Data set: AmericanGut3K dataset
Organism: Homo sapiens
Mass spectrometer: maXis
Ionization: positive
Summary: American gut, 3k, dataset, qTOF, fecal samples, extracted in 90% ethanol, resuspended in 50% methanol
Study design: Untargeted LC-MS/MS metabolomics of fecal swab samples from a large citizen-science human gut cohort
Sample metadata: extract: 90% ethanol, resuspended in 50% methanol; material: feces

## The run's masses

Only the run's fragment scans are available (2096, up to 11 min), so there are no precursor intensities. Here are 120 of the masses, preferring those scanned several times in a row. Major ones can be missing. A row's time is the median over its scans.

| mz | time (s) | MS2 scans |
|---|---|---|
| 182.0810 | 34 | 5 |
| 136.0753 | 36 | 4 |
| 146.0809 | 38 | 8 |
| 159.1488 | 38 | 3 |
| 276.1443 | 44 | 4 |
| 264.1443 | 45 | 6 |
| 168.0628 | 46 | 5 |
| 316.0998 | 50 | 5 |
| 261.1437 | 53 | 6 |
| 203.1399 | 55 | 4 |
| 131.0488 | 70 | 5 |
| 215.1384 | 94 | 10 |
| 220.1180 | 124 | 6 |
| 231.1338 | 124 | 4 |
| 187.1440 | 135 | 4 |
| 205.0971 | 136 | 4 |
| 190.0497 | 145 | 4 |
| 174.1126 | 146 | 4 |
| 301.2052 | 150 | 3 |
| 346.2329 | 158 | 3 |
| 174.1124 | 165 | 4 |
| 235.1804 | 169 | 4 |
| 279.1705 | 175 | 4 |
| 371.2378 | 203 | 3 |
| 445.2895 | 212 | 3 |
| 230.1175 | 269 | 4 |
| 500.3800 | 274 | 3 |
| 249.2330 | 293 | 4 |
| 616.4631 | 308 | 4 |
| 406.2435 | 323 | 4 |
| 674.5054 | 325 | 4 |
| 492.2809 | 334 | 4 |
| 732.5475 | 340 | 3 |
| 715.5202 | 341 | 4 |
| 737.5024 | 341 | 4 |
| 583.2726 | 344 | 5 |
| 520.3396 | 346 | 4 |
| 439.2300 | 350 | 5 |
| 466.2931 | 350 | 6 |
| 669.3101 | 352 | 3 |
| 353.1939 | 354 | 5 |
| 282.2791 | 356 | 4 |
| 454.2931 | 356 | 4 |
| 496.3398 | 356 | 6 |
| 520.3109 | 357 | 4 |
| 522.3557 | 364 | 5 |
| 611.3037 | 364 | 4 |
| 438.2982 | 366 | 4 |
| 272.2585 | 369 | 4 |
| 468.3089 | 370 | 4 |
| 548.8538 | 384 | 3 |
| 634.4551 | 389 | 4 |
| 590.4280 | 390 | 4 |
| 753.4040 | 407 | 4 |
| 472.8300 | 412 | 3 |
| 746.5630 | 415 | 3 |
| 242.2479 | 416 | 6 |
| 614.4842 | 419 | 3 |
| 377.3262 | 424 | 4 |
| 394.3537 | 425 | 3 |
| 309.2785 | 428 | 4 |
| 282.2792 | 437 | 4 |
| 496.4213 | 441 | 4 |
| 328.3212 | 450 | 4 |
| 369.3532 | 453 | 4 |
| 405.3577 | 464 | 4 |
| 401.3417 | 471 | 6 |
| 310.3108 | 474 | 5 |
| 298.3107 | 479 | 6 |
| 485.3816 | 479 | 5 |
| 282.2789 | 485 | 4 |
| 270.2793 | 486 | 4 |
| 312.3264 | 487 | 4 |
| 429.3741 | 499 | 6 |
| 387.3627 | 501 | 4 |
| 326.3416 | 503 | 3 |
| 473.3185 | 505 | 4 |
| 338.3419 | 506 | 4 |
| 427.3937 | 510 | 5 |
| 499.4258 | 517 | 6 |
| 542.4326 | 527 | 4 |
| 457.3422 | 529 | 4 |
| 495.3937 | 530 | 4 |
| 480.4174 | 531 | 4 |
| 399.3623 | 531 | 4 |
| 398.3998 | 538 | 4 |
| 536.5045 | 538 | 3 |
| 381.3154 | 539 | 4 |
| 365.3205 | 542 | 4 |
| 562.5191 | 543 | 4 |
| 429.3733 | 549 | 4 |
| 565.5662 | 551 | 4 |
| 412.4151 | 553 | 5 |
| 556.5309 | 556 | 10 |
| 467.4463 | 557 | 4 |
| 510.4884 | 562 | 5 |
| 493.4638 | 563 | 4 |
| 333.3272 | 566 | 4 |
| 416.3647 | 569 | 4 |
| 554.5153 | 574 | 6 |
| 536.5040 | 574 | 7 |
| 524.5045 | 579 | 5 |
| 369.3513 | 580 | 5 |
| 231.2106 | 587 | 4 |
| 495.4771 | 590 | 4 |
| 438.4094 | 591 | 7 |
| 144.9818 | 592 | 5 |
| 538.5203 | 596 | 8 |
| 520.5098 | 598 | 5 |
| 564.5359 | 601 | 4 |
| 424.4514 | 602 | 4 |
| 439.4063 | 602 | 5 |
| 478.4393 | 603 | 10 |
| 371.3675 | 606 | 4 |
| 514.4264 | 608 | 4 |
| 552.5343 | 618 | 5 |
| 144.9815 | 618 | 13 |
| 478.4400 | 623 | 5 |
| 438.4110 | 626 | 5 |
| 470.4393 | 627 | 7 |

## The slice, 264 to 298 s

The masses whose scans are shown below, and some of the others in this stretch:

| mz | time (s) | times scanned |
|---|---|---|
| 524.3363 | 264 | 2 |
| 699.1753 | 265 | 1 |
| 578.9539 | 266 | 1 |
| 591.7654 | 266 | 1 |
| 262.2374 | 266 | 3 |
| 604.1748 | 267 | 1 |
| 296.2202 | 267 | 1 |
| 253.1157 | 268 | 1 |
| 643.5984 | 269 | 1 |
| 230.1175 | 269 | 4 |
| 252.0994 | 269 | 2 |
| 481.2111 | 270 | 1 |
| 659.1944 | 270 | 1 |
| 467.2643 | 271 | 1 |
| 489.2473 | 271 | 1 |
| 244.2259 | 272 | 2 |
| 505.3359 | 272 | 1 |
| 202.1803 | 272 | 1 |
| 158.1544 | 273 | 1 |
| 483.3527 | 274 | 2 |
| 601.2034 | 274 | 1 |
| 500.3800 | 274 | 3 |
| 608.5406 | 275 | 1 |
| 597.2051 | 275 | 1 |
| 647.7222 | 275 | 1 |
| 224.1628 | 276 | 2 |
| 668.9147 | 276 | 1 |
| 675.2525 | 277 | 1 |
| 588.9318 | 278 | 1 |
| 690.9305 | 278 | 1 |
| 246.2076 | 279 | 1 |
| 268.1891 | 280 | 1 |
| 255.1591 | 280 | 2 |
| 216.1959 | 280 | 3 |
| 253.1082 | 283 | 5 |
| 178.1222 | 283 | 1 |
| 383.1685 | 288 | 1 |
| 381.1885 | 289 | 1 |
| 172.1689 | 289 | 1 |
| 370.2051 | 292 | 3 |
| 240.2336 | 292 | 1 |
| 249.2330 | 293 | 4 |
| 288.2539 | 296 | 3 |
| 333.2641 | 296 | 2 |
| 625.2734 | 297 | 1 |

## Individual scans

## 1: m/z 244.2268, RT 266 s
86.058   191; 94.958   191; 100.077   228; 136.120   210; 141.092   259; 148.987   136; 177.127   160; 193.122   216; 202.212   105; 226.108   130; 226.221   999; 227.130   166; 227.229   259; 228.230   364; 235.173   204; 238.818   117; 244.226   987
The ion is C14H30NO2+. A better scan would help confirm this. Much of the strong signal is not assigned to this ion.

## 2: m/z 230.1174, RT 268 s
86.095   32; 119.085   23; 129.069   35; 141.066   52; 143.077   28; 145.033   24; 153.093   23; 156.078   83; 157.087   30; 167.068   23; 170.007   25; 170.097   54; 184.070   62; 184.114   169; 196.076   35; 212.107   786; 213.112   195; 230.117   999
Likely formula C14H15NO2 ([M+H]+, ion C14H16NO2+). A better scan would help confirm this. Confidence 0.91.
Annotated peaks:
- m/z 129.069 C10H9+
- m/z 170.097 C12H12N+
- m/z 212.107 C14H14NO+
- m/z 230.117 C14H16NO2+ (precursor)

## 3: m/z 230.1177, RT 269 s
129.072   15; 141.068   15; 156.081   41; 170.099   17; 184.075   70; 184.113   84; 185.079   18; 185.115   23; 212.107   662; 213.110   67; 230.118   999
The ion is C14H16NO2+. A better scan would help confirm this. Confidence 0.97.
Annotated peaks:
- m/z 156.081 C11H10N+
- m/z 184.075 C12H10NO+
- m/z 212.107 C14H14NO+
- m/z 230.118 C14H16NO2+ (precursor)

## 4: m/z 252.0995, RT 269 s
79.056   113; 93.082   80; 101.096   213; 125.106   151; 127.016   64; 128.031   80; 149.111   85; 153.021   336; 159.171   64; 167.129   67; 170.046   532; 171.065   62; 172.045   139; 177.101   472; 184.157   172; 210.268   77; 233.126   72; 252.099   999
Elutes with scan 2, and the two masses fit one molecule, C14H15NO2, as [M+H]+ there and [M+Na]+ here. That would make the ion C14H15NNaO2+.

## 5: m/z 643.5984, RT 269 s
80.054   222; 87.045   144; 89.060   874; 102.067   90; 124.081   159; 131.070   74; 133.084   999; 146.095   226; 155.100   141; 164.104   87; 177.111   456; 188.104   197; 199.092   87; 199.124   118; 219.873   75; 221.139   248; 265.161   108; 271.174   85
Low-mass fragments fit 131.070 C6H11O3+, 89.060 C4H9O2+.

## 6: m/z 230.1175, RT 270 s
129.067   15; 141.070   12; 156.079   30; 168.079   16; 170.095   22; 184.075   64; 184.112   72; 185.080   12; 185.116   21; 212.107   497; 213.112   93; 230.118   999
The ion is C14H16NO2+. Confidence 0.99.
Annotated peaks:
- m/z 170.095 C12H12N+
- m/z 184.075 C12H10NO+
- m/z 184.112 C13H14N+
- m/z 212.107 C14H14NO+
- m/z 230.118 C14H16NO2+ (precursor)

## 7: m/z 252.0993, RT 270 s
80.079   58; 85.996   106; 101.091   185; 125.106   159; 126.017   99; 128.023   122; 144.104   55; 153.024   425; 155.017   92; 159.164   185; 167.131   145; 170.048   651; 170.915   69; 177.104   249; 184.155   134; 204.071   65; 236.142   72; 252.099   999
Appears at about the same time as scan 2, and the two masses fit one molecule, C14H15NO2, as [M+H]+ there and [M+Na]+ here. So this ion is probably C14H15NNaO2+.

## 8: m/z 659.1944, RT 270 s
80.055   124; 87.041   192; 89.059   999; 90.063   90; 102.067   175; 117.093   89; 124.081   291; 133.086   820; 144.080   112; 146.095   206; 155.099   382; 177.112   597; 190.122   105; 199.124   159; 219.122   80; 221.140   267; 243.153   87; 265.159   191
Low-mass fragments fit 144.080 C10H10N+, 89.059 C4H9O2+.

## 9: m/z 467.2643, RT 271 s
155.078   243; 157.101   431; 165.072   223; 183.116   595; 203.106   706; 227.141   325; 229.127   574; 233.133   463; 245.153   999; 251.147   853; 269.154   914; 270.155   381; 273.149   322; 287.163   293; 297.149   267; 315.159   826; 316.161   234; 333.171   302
Low-mass fragments fit 157.101 C12H13+.

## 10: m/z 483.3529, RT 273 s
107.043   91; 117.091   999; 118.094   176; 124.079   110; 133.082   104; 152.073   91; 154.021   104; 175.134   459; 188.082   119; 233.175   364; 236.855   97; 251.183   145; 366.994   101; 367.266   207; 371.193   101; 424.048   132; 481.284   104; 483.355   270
Likely PPG (8), CC(O)COC(C)COC(C)COC(C)COC(C)COC(C)COC(C)COC(C)CO (C24H50O9, [M+H]+).

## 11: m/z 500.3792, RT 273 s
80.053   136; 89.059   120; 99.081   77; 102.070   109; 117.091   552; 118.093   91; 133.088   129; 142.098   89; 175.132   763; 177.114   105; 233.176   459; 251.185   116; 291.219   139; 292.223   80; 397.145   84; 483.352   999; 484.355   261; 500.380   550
Appears at about the same time as scan 10, and together they fit one molecule, C24H50O9, as [M+H]+ there and [M+NH4]+ here. That would make the ion C24H54NO9+.
Annotated peaks:
- m/z 89.059 C4H9O2+
- m/z 99.081 C6H11O+
- m/z 117.091 C6H13O2+
- m/z 175.132 C9H19O3+
- m/z 233.176 C15H23NO+•
- m/z 251.185 C12H27O5+
- m/z 483.352 C24H51O9+
- m/z 500.380 C24H54NO9+ (precursor)

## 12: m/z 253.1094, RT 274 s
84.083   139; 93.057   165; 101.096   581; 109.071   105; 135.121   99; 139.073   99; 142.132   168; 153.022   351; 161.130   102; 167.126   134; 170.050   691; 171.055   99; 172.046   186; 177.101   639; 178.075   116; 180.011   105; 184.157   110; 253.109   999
Low-mass fragments fit 101.096 C6H13O+.

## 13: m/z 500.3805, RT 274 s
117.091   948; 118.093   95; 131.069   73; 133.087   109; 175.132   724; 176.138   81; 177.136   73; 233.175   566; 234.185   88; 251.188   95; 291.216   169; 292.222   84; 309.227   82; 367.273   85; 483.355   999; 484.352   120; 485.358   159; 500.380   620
Comes out with scan 10, and together they fit one molecule, C24H50O9, as [M+H]+ there and [M+NH4]+ here. That would make the ion C24H54NO9+.
Annotated peaks:
- m/z 117.091 C6H13O2+
- m/z 175.132 C9H19O3+
- m/z 233.175 C12H25O4+
- m/z 234.185 C15H24NO+
- m/z 309.227 C15H33O6+
- m/z 500.380 C24H54NO9+ (precursor)

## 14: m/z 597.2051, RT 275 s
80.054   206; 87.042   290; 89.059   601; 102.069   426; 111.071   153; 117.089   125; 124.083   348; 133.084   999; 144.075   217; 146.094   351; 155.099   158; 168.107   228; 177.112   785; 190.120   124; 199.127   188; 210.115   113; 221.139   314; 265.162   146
Low-mass fragments fit 89.059 C4H9O2+.

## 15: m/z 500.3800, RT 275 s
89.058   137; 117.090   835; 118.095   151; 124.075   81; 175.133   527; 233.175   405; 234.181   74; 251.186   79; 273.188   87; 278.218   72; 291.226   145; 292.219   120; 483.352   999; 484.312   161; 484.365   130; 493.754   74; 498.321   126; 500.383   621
Appears at about the same time as scan 10, and together they fit one molecule, C24H50O9, as [M+H]+ there and [M+NH4]+ here. Going by this scan only: Neutral losses: NH3 to 483.352. Low-mass fragments fit 124.075 C7H10NO+.

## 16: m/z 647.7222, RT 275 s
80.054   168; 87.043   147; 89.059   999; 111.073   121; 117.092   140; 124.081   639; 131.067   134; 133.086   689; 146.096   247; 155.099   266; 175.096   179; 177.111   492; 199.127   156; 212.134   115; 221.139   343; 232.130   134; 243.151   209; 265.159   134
Low-mass fragments fit 146.096 C10H12N+, 133.086 C6H13O3+, 89.059 C4H9O2+.

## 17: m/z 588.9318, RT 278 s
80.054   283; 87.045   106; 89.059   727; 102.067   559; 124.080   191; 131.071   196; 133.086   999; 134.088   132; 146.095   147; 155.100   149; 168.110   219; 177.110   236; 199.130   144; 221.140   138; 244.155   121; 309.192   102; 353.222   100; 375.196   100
Low-mass fragments fit 133.086 C6H13O3+.

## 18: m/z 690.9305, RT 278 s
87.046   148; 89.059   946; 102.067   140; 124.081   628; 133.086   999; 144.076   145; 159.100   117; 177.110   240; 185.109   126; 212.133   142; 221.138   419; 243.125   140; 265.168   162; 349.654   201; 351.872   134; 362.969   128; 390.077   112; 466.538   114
Low-mass fragments fit 89.059 C4H9O2+.

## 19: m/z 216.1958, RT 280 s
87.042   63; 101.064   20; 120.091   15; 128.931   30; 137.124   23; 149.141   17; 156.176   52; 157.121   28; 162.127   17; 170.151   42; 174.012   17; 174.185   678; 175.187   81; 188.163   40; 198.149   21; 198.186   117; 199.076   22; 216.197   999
Neutral losses: H2O to 198.186, C2H2O to 174.185. Low-mass fragments fit 174.185 C10H24NO+. Tentative formulas, best first: C12H26NO2+ 0.32.

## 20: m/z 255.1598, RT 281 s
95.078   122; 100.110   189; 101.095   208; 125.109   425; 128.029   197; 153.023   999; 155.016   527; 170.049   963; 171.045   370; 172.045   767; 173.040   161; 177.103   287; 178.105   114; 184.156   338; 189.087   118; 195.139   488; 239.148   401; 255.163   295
Ion formula probably C14H23O4+. A better scan would help confirm this. Much of the strong signal is not assigned to this ion.

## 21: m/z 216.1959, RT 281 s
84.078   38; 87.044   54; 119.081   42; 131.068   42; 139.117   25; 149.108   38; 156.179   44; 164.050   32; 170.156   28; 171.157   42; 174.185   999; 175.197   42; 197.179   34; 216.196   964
Likely formula C12H25NO2 ([M+H]+, ion C12H26NO2+). A better scan would help confirm this. Confidence 0.92.
Annotated peaks:
- m/z 87.044 C4H7O2+
- m/z 174.185 C10H24NO+
- m/z 216.196 C12H26NO2+ (precursor)
Chance of each structure for C12H25NO2 [M+H]+:
- 0.13 CC(=O)NCCCCCCCCCCO (in silico)
- 0.04 CCCCCCCCN(CCO)C(C)=O (in silico)
- 0.83 other

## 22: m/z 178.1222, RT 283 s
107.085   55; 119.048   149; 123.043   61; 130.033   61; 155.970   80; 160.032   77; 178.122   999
The ion is C11H16NO+. A better scan would help confirm this.

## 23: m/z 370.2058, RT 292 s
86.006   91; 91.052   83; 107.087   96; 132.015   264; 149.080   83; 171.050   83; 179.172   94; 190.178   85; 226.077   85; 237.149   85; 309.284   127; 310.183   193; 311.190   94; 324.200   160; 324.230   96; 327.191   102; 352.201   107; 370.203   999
Ion formula probably C19H32NO4S+. A better scan would help confirm this.

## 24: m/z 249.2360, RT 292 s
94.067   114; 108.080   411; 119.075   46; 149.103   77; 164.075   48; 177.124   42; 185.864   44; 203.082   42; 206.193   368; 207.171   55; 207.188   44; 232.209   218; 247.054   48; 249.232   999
Neutral losses: NH3 to 232.209, C3H6 to 207.188.

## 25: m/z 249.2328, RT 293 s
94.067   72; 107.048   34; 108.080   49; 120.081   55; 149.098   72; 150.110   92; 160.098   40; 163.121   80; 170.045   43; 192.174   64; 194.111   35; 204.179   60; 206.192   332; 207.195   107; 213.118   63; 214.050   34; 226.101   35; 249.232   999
Low-mass fragments fit 108.080 C7H10N+.

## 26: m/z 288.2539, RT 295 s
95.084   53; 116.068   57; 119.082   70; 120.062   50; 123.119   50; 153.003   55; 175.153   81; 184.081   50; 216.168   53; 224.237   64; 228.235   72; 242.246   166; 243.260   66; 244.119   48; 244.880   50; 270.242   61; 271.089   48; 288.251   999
The ion is C16H34NO3+. A better scan would help confirm this.

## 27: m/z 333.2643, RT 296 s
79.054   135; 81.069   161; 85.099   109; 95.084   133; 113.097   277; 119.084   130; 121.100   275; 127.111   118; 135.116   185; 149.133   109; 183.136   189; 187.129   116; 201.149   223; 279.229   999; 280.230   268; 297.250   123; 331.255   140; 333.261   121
Ion formula probably C18H37O5+. A better scan would help confirm this.

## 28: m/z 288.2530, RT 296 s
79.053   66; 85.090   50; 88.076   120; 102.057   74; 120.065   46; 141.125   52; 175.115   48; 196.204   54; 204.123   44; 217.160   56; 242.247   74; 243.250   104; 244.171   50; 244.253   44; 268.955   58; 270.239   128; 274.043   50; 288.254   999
Likely formula C16H33NO3 ([M+H]+, ion C16H34NO3+).

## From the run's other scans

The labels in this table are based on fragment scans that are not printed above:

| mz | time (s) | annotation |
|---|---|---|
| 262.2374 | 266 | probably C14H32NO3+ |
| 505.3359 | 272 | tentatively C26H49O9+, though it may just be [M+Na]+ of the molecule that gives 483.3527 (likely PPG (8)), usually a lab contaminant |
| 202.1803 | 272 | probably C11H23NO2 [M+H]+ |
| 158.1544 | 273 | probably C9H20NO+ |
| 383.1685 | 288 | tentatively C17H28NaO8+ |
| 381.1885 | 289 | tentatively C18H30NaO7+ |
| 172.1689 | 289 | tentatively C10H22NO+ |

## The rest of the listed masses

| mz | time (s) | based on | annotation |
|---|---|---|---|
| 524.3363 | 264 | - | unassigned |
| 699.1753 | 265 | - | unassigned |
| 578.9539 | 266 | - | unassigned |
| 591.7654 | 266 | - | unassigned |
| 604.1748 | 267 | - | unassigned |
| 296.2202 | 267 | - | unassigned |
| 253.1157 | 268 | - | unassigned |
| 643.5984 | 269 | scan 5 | unassigned |
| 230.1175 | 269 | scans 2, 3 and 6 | probably C14H15NO2 [M+H]+ |
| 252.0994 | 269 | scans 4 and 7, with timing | probably [M+Na]+ of the molecule that gives 230.1175 (C14H15NO2) |
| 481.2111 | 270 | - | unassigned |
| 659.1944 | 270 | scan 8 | unassigned |
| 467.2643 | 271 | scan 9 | unassigned |
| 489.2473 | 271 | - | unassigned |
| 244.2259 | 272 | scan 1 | probably C14H30NO2+ (the spectrum may be mixed) |
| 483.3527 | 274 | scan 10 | likely PPG (8), C24H50O9 [M+H]+, usually a lab contaminant |
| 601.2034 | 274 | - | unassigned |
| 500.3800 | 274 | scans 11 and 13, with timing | probably [M+NH4]+ of the molecule that gives 483.3527 (likely PPG (8)), usually a lab contaminant |
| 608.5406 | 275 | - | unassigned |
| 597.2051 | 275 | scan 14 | unassigned |
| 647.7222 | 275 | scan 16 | unassigned |
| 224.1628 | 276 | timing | probably [M+Na]+ of the molecule that gives 202.1803 (C11H23NO2) |
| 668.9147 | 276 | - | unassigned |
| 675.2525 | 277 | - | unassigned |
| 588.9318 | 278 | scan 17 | unassigned |
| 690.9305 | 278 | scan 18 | unassigned |
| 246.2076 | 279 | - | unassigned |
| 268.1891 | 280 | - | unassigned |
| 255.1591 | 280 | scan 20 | tentatively C14H23O4+ (the spectrum may be mixed) |
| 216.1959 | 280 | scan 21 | probably C12H25NO2 [M+H]+ |
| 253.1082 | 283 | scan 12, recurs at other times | unassigned (perhaps background, or a peak's tail) |
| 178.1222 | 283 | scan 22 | probably C11H16NO+ |
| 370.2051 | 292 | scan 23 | tentatively C19H32NO4S+ |
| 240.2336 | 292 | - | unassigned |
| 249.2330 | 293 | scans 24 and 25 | unassigned |
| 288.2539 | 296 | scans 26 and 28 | probably C16H33NO3 [M+H]+ |
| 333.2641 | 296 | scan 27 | tentatively C18H37O5+ |
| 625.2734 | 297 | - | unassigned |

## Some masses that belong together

- At 269 s, 2 masses probably come from one molecule, C14H15NO2: 230.1175 [M+H]+ and 252.0994 [M+Na]+.
- At 272 s, 2 masses probably come from one molecule, C11H23NO2: 202.1803 [M+H]+ and 224.1628 [M+Na]+.
- At 274 s, 2 masses probably come from one molecule, likely PPG (8) (C24H50O9), usually a lab contaminant: 483.3527 [M+H]+ and 500.3800 [M+NH4]+.